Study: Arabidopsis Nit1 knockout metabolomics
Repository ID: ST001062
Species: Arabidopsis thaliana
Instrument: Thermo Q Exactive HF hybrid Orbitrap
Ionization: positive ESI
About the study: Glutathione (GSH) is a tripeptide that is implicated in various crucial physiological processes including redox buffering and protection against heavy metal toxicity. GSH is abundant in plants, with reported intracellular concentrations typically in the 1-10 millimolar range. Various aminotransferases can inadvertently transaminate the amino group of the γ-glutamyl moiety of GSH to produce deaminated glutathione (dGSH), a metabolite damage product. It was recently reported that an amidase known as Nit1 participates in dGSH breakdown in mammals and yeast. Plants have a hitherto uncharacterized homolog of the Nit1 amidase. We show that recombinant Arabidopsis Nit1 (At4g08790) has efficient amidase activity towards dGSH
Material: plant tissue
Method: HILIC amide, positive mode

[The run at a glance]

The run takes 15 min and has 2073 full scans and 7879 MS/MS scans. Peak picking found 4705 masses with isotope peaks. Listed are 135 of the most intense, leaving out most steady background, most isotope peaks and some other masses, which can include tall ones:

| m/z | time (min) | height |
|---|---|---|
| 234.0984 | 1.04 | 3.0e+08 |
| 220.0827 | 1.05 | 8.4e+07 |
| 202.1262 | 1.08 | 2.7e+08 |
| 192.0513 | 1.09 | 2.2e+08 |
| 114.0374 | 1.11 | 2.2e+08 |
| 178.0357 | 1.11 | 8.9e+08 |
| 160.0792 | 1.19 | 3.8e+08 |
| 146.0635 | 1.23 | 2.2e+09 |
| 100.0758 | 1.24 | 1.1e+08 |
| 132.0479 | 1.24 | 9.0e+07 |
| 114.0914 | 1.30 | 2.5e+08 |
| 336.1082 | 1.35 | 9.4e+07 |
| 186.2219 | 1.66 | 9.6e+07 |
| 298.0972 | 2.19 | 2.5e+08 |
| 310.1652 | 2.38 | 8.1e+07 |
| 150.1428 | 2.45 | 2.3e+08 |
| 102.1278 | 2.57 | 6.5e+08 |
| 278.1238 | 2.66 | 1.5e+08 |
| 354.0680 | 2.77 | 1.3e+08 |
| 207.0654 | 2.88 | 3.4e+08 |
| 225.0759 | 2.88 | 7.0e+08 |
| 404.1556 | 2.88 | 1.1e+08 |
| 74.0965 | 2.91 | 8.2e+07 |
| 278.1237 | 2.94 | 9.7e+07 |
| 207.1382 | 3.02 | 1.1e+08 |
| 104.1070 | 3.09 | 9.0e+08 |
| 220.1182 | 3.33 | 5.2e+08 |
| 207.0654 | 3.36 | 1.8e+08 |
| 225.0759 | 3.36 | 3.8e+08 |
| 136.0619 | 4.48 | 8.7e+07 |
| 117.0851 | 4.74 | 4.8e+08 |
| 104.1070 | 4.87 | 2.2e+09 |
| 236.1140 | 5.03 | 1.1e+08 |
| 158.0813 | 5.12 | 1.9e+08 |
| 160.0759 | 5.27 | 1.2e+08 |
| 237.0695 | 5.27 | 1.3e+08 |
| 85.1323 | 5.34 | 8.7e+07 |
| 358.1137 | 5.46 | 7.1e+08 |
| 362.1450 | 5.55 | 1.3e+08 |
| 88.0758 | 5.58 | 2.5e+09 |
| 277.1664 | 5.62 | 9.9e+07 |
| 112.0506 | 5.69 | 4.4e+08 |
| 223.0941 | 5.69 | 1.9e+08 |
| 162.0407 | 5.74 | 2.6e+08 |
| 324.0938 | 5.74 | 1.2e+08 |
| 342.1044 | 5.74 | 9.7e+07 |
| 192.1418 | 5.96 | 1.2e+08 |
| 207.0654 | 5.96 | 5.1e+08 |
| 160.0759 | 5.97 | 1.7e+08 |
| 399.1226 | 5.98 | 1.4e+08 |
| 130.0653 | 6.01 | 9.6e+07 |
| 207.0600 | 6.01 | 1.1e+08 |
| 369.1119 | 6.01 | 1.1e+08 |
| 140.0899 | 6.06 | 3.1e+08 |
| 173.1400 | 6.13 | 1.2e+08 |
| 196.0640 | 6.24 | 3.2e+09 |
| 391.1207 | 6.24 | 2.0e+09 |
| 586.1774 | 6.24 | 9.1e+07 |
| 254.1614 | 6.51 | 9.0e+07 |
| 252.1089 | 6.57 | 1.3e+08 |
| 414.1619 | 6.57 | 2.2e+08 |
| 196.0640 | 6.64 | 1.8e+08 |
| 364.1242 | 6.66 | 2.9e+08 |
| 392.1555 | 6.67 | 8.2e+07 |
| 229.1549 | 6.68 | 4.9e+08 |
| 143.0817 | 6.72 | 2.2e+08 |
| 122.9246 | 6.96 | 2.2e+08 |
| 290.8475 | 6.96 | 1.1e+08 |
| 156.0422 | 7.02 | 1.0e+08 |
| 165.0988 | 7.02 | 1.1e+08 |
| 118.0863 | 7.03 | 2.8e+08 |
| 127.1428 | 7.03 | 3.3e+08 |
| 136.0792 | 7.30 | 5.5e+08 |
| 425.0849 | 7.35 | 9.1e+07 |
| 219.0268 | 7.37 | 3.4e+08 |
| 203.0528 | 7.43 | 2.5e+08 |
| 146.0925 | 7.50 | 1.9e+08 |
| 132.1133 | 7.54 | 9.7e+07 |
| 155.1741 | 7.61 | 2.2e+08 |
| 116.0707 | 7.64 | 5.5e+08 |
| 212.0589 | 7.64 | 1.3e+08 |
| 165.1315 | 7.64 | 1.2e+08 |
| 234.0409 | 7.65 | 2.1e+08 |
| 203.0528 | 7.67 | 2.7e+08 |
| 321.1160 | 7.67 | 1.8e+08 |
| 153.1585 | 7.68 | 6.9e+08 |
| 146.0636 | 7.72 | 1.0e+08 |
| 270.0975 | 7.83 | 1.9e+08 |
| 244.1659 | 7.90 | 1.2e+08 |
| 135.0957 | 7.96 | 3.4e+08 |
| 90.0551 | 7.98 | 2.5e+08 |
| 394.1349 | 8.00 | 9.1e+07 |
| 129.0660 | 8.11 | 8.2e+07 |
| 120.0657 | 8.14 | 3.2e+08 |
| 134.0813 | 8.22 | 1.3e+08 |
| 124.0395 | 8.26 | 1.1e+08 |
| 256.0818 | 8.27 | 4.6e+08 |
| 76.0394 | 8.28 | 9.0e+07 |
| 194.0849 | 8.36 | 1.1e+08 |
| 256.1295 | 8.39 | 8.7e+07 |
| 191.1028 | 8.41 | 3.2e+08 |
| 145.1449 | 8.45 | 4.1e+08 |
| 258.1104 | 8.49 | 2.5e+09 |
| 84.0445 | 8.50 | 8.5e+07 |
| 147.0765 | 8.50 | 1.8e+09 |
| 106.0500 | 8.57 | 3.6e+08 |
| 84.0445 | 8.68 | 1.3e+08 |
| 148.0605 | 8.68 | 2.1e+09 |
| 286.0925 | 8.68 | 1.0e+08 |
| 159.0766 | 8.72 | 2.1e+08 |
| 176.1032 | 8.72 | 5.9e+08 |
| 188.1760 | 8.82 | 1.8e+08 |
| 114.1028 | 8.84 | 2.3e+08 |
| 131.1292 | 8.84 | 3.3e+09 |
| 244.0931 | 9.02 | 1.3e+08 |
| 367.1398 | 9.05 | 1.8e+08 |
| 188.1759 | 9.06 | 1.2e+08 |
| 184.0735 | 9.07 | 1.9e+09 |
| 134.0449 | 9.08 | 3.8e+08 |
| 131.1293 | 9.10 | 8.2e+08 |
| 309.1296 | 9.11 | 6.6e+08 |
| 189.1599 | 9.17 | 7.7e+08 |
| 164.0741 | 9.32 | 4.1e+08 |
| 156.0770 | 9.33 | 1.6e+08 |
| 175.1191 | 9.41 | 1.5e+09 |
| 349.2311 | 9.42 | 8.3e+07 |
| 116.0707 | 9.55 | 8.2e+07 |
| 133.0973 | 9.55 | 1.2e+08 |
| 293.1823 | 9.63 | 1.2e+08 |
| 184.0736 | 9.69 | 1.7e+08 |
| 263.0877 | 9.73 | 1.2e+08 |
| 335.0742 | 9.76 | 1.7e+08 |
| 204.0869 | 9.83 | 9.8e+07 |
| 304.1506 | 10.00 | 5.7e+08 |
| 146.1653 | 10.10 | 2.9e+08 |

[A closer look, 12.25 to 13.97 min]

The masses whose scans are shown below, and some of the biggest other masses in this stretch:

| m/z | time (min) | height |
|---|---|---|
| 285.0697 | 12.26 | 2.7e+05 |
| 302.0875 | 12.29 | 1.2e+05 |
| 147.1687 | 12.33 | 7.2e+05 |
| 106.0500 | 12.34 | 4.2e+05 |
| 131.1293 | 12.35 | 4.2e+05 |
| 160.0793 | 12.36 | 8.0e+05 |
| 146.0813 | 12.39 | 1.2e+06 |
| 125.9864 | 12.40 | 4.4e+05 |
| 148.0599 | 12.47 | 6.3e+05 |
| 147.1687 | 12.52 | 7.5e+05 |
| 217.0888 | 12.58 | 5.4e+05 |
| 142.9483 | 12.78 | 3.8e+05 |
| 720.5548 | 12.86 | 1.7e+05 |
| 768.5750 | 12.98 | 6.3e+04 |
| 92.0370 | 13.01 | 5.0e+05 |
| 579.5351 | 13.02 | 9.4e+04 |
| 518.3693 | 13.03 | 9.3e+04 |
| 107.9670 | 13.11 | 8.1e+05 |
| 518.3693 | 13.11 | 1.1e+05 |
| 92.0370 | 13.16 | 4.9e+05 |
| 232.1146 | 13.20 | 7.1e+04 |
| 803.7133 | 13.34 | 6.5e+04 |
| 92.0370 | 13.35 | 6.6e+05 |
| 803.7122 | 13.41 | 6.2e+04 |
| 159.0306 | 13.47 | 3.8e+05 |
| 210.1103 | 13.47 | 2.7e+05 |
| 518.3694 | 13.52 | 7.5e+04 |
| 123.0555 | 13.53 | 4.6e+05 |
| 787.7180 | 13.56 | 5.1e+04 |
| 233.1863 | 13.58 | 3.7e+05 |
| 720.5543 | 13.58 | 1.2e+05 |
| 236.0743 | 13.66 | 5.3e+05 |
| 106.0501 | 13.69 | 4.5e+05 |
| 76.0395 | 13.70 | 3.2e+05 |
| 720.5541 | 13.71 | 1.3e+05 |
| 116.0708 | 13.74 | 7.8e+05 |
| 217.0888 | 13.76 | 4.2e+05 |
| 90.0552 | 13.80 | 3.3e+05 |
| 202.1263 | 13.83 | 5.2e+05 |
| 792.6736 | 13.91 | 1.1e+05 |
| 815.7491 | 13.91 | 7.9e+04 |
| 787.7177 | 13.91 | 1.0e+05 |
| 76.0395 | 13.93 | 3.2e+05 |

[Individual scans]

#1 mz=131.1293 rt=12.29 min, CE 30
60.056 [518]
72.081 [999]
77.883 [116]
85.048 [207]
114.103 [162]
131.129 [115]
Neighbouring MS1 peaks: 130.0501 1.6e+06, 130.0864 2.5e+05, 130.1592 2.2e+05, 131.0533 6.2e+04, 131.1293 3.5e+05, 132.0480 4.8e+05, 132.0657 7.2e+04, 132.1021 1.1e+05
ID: [M+H]+ of C5H14N4; probably Agmatine, N=C(N)NCCCCN or a near isomer. Class: Organonitrogen compounds.
Peaks:
72.081 = C4H10N+ (CH5N3 lost)
114.103 = C5H12N3+ (NH3 lost)
131.129 = C5H15N4+ (precursor)
Candidates for C5H14N4 [M+H]+, with the chance of each:
Agmatine, N=C(N)NCCCCN (0.46)
other (0.54)

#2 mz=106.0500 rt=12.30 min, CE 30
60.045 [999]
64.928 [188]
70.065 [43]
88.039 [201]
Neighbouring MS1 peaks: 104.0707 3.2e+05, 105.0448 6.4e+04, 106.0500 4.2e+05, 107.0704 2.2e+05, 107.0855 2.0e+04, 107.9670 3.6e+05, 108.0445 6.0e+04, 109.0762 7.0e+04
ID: [M+H]+ of C3H7NO3; best candidate, uncertain: SERINE, NC(CO)C(=O)O.
Peaks:
60.045 = C2H6NO+ (CH2O2 lost)
88.039 = C3H6NO2+ (H2O lost)
Candidates for C3H7NO3 [M+H]+, with the chance of each:
SERINE, NC(CO)C(=O)O (0.62)
other (0.38)

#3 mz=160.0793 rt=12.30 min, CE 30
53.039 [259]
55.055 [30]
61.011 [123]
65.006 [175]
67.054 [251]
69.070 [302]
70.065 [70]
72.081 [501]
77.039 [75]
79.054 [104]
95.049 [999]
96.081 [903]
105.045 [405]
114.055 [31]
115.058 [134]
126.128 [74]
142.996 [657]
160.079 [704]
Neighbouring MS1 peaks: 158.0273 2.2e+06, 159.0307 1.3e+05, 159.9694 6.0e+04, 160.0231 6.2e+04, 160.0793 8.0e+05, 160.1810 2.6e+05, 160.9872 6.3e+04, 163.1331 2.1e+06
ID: [M+H]+ of C7H13NOS; best candidate, uncertain: 6-methylsulfinylhexanenitrile, C[S+]([O-])CCCCCC#N.
Peaks:
53.039 = C4H5+
61.011 = C2H5S+ (C5H9NO lost)
65.006 = CH5OS+ (C6H9N lost)
67.054 = C5H7+ (C2H7NOS lost)
69.070 = C5H9+ (C2H5NOS lost)
70.065 = C4H8N+ (C3H6OS lost)
72.081 = C4H10N+ (C3H4OS lost)
77.039 = C6H5+
79.054 = C6H7+
95.049 = C6H7O+
96.081 = C6H10N+ (CH4OS lost)
115.058 = C6H11S+ (CH3NO lost)
160.079 = C7H14NOS+ (precursor)
Candidates for C7H13NOS [M+H]+, with the chance of each:
6-methylsulfinylhexanenitrile, C[S+]([O-])CCCCCC#N (0.51)
6-(methylthio)hexanenitrile oxide, CSCCCCCC#[N+][O-] (0.07)
other (0.42)

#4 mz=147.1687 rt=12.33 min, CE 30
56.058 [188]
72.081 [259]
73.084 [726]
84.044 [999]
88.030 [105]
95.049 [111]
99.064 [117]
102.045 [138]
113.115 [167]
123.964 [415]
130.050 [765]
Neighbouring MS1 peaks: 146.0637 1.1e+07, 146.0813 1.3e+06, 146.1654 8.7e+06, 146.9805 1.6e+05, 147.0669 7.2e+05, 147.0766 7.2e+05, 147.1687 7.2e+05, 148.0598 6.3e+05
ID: Composition C7H20N3+; not identified further. The selected precursor is its M+1 isotope peak. The spectrum may be mixed.

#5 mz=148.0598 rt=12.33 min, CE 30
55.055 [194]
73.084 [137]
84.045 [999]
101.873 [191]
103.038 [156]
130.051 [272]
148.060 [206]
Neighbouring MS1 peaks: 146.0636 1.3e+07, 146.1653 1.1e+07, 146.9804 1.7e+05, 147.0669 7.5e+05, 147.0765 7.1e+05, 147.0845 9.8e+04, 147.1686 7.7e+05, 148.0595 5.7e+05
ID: Losses from the precursor: CH3NO to 103.038, CH2O2 + H2O to 84.045. Fragments with one fitting formula: 84.045 C4H6NO+. Often a marker: 84.045 (glutamate or glutamine fragment); isomers are possible.

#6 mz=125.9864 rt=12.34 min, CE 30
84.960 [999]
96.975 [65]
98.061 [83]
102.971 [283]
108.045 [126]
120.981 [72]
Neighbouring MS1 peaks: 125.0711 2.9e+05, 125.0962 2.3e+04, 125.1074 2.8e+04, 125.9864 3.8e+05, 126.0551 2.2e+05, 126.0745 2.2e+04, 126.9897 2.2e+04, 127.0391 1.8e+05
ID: Likely calcium adduct ion: CaC3H4NO2+.

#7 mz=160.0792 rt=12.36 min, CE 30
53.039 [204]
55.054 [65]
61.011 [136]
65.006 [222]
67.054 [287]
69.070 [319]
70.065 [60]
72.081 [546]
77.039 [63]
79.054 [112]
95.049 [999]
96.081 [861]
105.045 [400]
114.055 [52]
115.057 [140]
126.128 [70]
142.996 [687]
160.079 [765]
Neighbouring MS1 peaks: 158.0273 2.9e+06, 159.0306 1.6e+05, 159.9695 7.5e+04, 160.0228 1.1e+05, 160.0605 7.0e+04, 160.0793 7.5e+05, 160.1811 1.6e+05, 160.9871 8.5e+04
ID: [M+H]+ of C7H13NOS; best candidate, uncertain: 6-methylsulfinylhexanenitrile, C[S+]([O-])CCCCCC#N.
Peaks:
53.039 = C4H5+
55.054 = C4H7+
61.011 = C2H5S+ (C5H9NO lost)
65.006 = CH5OS+ (C6H9N lost)
67.054 = C5H7+ (C2H7NOS lost)
69.070 = C5H9+ (C2H5NOS lost)
70.065 = C4H8N+ (C3H6OS lost)
72.081 = C4H10N+ (C3H4OS lost)
77.039 = C6H5+
79.054 = C6H7+
95.049 = C6H7O+
96.081 = C6H10N+ (CH4OS lost)
115.057 = C6H11S+ (CH3NO lost)
160.079 = C7H14NOS+ (precursor)
Candidates for C7H13NOS [M+H]+, with the chance of each:
6-methylsulfinylhexanenitrile, C[S+]([O-])CCCCCC#N (0.51)
6-(methylthio)hexanenitrile oxide, CSCCCCCC#[N+][O-] (0.07)
other (0.42)

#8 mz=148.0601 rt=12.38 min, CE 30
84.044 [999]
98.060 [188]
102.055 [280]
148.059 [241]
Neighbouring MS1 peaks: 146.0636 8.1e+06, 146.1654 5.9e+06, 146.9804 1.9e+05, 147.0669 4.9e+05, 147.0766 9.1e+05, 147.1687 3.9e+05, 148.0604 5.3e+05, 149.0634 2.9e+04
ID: [M+H]+ of C5H9NO4, probably glutamic acid, NC(CCC(=O)O)C(=O)O. This scan alone may not settle the call.
Peaks:
84.044 = C4H6NO+ (CH2O2 + H2O lost)
102.055 = C4H8NO2+ (CH2O2 lost)
148.059 = C5H10NO4+ (precursor)
Candidates for C5H9NO4 [M+H]+, with the chance of each:
glutamic acid, NC(CCC(=O)O)C(=O)O (0.87)
other (0.13)

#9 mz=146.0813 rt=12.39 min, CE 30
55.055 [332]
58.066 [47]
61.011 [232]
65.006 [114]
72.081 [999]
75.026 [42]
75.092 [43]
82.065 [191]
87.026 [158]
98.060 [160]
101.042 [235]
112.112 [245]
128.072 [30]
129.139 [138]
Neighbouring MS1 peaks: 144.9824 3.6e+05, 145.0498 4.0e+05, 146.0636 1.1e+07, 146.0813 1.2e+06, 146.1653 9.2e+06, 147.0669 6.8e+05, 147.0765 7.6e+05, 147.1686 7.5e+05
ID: Ion C6H12NO3+, likely [M+H]+ of C6H11NO3; structure open. This scan alone may not settle the call. The spectrum may be mixed.
Peaks:
55.055 = C4H7+ (C2H5NO3 lost)
58.066 = C3H8N+ (C3H4O3 lost)
72.081 = C4H10N+ (C2H2O3 lost)
82.065 = C5H8N+ (CH2O2 + H2O lost)
98.060 = C5H8NO+ (CH4O2 lost)
Candidates for C6H11NO3 [M+H]+, with the chance of each:
2-formamido-3-methylbutanoic acid, CC(C)C(NC=O)C(=O)O (0.06)
3-amino-4-methyl-2-oxopentanoic acid, CC(C)C(N)C(=O)C(=O)O (0.04)
N-Isobutyrylglycine, CC(C)C(=O)NCC(=O)O (0.04)
other (0.86)

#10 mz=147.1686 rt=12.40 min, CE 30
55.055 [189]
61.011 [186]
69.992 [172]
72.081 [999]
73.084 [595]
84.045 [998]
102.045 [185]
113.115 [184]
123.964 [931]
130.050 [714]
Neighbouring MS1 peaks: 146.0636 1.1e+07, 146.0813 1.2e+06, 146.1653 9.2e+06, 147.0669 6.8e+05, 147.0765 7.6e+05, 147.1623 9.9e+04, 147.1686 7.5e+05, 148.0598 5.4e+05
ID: Composition C7H20N3+; not identified further. The selected precursor is its M+1 isotope peak. The spectrum may be mixed.

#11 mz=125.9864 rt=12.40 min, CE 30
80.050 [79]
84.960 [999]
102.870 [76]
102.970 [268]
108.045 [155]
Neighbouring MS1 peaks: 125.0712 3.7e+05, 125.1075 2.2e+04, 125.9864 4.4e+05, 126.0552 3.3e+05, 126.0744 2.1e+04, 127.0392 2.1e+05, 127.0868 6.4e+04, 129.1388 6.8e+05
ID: Likely calcium adduct ion: CaC3H4NO2+.

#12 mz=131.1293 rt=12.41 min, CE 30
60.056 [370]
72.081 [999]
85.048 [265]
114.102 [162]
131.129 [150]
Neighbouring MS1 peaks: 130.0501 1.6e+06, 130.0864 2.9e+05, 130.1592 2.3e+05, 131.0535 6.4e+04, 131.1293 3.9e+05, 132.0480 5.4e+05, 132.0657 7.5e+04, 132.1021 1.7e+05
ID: [M+H]+ of C5H14N4; probably Agmatine, N=C(N)NCCCCN or a near isomer.
Peaks:
72.081 = C4H10N+ (CH5N3 lost)
114.102 = C5H12N3+ (NH3 lost)
131.129 = C5H15N4+ (precursor)
Candidates for C5H14N4 [M+H]+, with the chance of each:
Agmatine, N=C(N)NCCCCN (0.47)
other (0.53)

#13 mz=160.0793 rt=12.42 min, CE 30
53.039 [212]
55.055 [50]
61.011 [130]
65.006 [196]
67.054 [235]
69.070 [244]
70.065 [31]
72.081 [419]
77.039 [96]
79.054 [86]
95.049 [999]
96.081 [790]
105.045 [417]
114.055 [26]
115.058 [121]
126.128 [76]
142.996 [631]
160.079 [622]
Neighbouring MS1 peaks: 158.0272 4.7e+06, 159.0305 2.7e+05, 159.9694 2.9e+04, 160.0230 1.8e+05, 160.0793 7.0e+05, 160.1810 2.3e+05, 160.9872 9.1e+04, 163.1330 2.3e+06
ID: [M+H]+ of C7H13NOS; best candidate, uncertain: 6-methylsulfinylhexanenitrile, C[S+]([O-])CCCCCC#N.
Peaks:
53.039 = C4H5+
55.055 = C4H7+
61.011 = C2H5S+ (C5H9NO lost)
65.006 = CH5OS+ (C6H9N lost)
67.054 = C5H7+ (C2H7NOS lost)
69.070 = C5H9+ (C2H5NOS lost)
72.081 = C4H10N+ (C3H4OS lost)
77.039 = C6H5+
79.054 = C6H7+
95.049 = C6H7O+
96.081 = C6H10N+ (CH4OS lost)
115.058 = C6H11S+ (CH3NO lost)
160.079 = C7H14NOS+ (precursor)
Candidates for C7H13NOS [M+H]+, with the chance of each:
6-methylsulfinylhexanenitrile, C[S+]([O-])CCCCCC#N (0.51)
6-(methylthio)hexanenitrile oxide, CSCCCCCC#[N+][O-] (0.07)
other (0.42)

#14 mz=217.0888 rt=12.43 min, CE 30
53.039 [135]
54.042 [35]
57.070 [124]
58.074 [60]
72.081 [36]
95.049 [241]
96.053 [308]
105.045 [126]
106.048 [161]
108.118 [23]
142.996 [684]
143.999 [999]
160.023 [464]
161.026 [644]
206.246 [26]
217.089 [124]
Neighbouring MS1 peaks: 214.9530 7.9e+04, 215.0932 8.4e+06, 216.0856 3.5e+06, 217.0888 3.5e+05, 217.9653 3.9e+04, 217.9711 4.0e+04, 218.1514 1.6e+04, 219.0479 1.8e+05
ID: Likely magnesium adduct ion: MgC4H16N3O4Na+.

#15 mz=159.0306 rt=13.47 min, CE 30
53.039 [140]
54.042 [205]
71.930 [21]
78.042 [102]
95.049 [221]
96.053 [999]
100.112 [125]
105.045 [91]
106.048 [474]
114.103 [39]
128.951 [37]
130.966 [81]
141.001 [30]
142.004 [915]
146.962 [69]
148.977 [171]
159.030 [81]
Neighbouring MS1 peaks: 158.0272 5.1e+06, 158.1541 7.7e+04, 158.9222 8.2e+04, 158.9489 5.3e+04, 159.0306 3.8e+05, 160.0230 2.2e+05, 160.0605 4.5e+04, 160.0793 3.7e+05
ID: Losses from the precursor: NH3 to 142.004. Fragments with one fitting formula: 95.049 C6H7O+, 53.039 C4H5+.

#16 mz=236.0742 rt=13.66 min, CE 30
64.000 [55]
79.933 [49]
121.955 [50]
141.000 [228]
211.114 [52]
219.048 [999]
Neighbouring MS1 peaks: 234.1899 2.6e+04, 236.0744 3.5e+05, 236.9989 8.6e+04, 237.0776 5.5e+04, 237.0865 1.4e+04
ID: [M+NH4]+ of C12H10O2S, probably Diphenylsulfone, O=S(=O)(c1ccccc1)c1ccccc1. This scan alone may not settle the call.
Peaks:
141.000 = C6H5O2S+ (*S(=O)(=O)c1ccccc1)
219.048 = C12H11O2S+ (NH3 lost)
Candidates for C12H10O2S [M+NH4]+, with the chance of each:
Diphenylsulfone, O=S(=O)(c1ccccc1)c1ccccc1 (0.89)
other (0.11)

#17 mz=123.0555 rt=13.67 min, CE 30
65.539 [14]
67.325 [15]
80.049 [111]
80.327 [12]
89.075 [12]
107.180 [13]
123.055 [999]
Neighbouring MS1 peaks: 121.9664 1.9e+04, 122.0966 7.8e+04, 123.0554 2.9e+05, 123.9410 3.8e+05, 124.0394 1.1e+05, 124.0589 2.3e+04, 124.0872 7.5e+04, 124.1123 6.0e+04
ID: [M+H]+ of C6H6N2O; best candidate, uncertain: Nicotinamide, NC(=O)c1cccnc1. This scan alone may not settle the call.
Peaks:
80.049 = C5H6N+ (HNCO lost)
123.055 = C6H7N2O+ (precursor)
Candidates for C6H6N2O [M+H]+, with the chance of each:
Nicotinamide, NC(=O)c1cccnc1 (0.56)
Isonicotinamide, NC(=O)c1ccncc1 (0.11)
other (0.33)

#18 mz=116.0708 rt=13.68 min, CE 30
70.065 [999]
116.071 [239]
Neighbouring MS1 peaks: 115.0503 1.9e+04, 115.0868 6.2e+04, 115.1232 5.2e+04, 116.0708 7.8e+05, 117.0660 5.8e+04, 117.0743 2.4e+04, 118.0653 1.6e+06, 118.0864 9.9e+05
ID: Ion C5H10NO2+, likely [M+H]+ of C5H9NO2; structure open. This scan alone may not settle the call.
Peaks:
70.065 = C4H8N+ (CH2O2 lost)
116.071 = C5H10NO2+ (precursor)
Candidates for C5H9NO2 [M+H]+, with the chance of each:
Proline, O=C(O)C1CCCN1 (0.32)
other (0.68)

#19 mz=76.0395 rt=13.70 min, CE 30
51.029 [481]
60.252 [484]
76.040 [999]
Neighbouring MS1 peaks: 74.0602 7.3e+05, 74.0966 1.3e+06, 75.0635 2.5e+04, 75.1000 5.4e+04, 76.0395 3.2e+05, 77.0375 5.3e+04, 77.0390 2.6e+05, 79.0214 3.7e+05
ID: Best ion formula, uncertain: C2H6NO2+. This scan alone may not settle the call.

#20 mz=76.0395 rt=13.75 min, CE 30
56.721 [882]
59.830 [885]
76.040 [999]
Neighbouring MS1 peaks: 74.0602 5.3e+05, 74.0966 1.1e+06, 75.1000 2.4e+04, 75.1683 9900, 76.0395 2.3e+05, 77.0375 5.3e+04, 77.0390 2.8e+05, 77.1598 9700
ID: Composition C2H6NO2+; not identified further. This scan alone may not settle the call.

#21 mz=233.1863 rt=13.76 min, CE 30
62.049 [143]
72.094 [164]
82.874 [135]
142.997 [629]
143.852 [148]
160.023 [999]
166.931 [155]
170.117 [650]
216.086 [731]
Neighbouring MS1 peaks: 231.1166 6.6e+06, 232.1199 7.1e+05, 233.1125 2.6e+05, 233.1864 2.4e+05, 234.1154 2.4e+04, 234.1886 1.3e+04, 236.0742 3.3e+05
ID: Best ion formula, uncertain: C11H25N2O3+. Some main peaks are unassigned, so the spectrum may be mixed. The spectrum may be mixed.

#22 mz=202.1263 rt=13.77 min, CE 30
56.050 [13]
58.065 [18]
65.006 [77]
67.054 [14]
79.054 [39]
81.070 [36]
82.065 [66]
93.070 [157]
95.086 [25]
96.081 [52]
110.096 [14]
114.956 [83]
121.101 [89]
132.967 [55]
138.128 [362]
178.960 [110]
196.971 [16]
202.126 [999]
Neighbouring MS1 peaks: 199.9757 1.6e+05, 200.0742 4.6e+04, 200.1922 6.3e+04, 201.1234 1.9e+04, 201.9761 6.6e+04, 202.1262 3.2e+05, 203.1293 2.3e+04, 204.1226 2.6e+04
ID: [M+H]+ of C10H19NOS, probably 9-methanesulfinylnonanenitrile, C[S+]([O-])CCCCCCCCC#N.
Peaks:
58.065 = C3H8N+
65.006 = CH5OS+
79.054 = C6H7+
81.070 = C6H9+
82.065 = C5H8N+ (*CCCCC#N)
93.070 = C7H9+
95.086 = C7H11+
96.081 = C6H10N+ (*CCCCCC#N)
121.101 = C9H13+
138.128 = C9H16N+ (*CCCCCCCCC#N)
202.126 = C10H20NOS+ (precursor)
Candidates for C10H19NOS [M+H]+, with the chance of each:
9-methanesulfinylnonanenitrile, C[S+]([O-])CCCCCCCCC#N (0.78)
other (0.22)

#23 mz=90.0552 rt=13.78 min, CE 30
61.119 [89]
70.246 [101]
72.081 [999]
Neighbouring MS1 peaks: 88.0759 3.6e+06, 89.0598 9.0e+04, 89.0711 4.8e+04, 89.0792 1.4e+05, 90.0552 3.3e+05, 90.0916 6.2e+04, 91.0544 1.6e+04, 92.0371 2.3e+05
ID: Composition C3H8NO2+; not identified further. This scan alone may not settle the call. Some main peaks are unassigned, so the spectrum may be mixed.

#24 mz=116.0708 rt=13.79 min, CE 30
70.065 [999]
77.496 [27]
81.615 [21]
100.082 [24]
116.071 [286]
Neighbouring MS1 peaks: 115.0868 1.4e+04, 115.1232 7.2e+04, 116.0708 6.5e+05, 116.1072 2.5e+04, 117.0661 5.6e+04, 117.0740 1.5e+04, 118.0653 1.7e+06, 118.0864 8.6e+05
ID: Ion C5H10NO2+, likely [M+H]+ of C5H9NO2; structure open. This scan alone may not settle the call.
Peaks:
70.065 = C4H8N+ (CH2O2 lost)
116.071 = C5H10NO2+ (precursor)
Candidates for C5H9NO2 [M+H]+, with the chance of each:
Proline, O=C(O)C1CCCN1 (0.32)
other (0.68)

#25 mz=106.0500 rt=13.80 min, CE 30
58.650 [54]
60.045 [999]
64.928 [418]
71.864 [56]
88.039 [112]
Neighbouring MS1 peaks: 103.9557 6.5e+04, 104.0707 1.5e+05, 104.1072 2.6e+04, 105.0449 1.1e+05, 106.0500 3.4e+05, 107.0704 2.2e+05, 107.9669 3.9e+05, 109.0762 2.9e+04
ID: [M+H]+ of C3H7NO3; best candidate, uncertain: SERINE, NC(CO)C(=O)O.
Peaks:
60.045 = C2H6NO+ (CH2O2 lost)
88.039 = C3H6NO2+ (H2O lost)
Candidates for C3H7NO3 [M+H]+, with the chance of each:
SERINE, NC(CO)C(=O)O (0.62)
other (0.38)

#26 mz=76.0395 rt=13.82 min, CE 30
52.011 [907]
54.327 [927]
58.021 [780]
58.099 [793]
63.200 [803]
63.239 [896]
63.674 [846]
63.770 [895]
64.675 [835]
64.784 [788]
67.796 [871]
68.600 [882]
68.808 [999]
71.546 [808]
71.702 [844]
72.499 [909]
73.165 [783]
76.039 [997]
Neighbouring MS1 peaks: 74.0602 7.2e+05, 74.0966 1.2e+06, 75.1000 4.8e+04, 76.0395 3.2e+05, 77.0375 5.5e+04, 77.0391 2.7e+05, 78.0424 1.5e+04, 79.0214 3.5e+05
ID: Composition C2H6NO2+; not identified further. This scan alone may not settle the call. Some main peaks are unassigned, so the spectrum may be mixed.

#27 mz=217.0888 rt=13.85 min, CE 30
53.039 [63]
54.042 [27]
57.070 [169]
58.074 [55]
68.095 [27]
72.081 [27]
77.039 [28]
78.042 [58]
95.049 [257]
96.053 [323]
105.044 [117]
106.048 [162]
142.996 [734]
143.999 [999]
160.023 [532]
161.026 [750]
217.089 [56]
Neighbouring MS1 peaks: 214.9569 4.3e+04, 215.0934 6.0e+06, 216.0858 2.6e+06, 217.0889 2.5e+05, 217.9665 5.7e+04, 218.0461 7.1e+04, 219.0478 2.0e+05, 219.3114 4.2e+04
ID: Likely magnesium adduct ion: MgC4H16N3O4Na+.

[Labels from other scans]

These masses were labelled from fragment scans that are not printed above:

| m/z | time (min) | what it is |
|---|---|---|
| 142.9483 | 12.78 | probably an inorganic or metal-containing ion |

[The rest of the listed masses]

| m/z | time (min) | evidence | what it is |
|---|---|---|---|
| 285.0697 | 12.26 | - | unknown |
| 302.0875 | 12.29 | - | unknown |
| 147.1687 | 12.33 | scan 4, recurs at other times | perhaps an isotope peak of C7H20N3+ (perhaps background, or a peak's tail) |
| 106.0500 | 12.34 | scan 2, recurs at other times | tentatively SERINE, C3H7NO3 [M+H]+ (perhaps background, or a peak's tail) |
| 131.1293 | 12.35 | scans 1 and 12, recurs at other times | likely Agmatine or an isomer, C5H14N4 [M+H]+ (perhaps background, or a peak's tail) |
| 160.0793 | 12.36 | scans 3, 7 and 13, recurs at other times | tentatively 6-methylsulfinylhexanenitrile, C7H13NOS [M+H]+ (perhaps background, or a peak's tail) |
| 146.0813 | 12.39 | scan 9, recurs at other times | probably C6H11NO3 [M+H]+ (the spectrum may be mixed) (perhaps background, or a peak's tail) |
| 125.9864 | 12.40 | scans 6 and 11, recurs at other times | probably a calcium adduct ion (perhaps background, or a peak's tail) |
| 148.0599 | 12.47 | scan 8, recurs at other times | likely glutamic acid, C5H9NO4 [M+H]+ (perhaps background, or a peak's tail) |
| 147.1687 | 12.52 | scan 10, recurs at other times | perhaps an isotope peak of C7H20N3+ (perhaps background, or a peak's tail) |
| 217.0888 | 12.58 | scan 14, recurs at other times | probably a magnesium adduct ion (perhaps background, or a peak's tail) |
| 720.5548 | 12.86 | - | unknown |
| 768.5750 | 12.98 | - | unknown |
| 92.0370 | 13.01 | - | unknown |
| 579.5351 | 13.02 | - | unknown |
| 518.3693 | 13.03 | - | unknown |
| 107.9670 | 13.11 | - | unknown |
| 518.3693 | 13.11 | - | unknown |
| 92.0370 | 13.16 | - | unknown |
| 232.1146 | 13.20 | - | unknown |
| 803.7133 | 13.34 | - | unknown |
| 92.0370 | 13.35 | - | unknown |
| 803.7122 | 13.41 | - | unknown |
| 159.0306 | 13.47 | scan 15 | unknown |
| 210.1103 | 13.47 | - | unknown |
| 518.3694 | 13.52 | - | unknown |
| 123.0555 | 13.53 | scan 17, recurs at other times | tentatively Nicotinamide, C6H6N2O [M+H]+ (perhaps background, or a peak's tail) |
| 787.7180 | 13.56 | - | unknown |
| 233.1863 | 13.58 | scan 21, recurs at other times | tentatively C11H25N2O3+ (the spectrum may be mixed) (perhaps background, or a peak's tail) |
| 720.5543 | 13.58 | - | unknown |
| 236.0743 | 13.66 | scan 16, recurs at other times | likely Diphenylsulfone, C12H10O2S [M+NH4]+, usually a lab contaminant (perhaps background, or a peak's tail) |
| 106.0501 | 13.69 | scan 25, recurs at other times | tentatively SERINE, C3H7NO3 [M+H]+ (perhaps background, or a peak's tail) |
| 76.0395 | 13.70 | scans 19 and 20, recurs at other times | tentatively C2H6NO2+ (perhaps background, or a peak's tail) |
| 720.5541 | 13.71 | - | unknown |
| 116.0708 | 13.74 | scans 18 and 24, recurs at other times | probably C5H9NO2 [M+H]+ (perhaps background, or a peak's tail) |
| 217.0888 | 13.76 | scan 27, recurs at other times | probably a magnesium adduct ion (perhaps background, or a peak's tail) |
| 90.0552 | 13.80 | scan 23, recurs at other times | probably C3H8NO2+ (the spectrum may be mixed) (perhaps background, or a peak's tail) |
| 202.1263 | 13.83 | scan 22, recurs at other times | likely 9-methanesulfinylnonanenitrile, C10H19NOS [M+H]+ (perhaps background, or a peak's tail) |
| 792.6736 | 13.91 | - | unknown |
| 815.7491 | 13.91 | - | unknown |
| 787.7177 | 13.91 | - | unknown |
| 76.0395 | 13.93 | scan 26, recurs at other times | probably C2H6NO2+ (the spectrum may be mixed) (perhaps background, or a peak's tail) |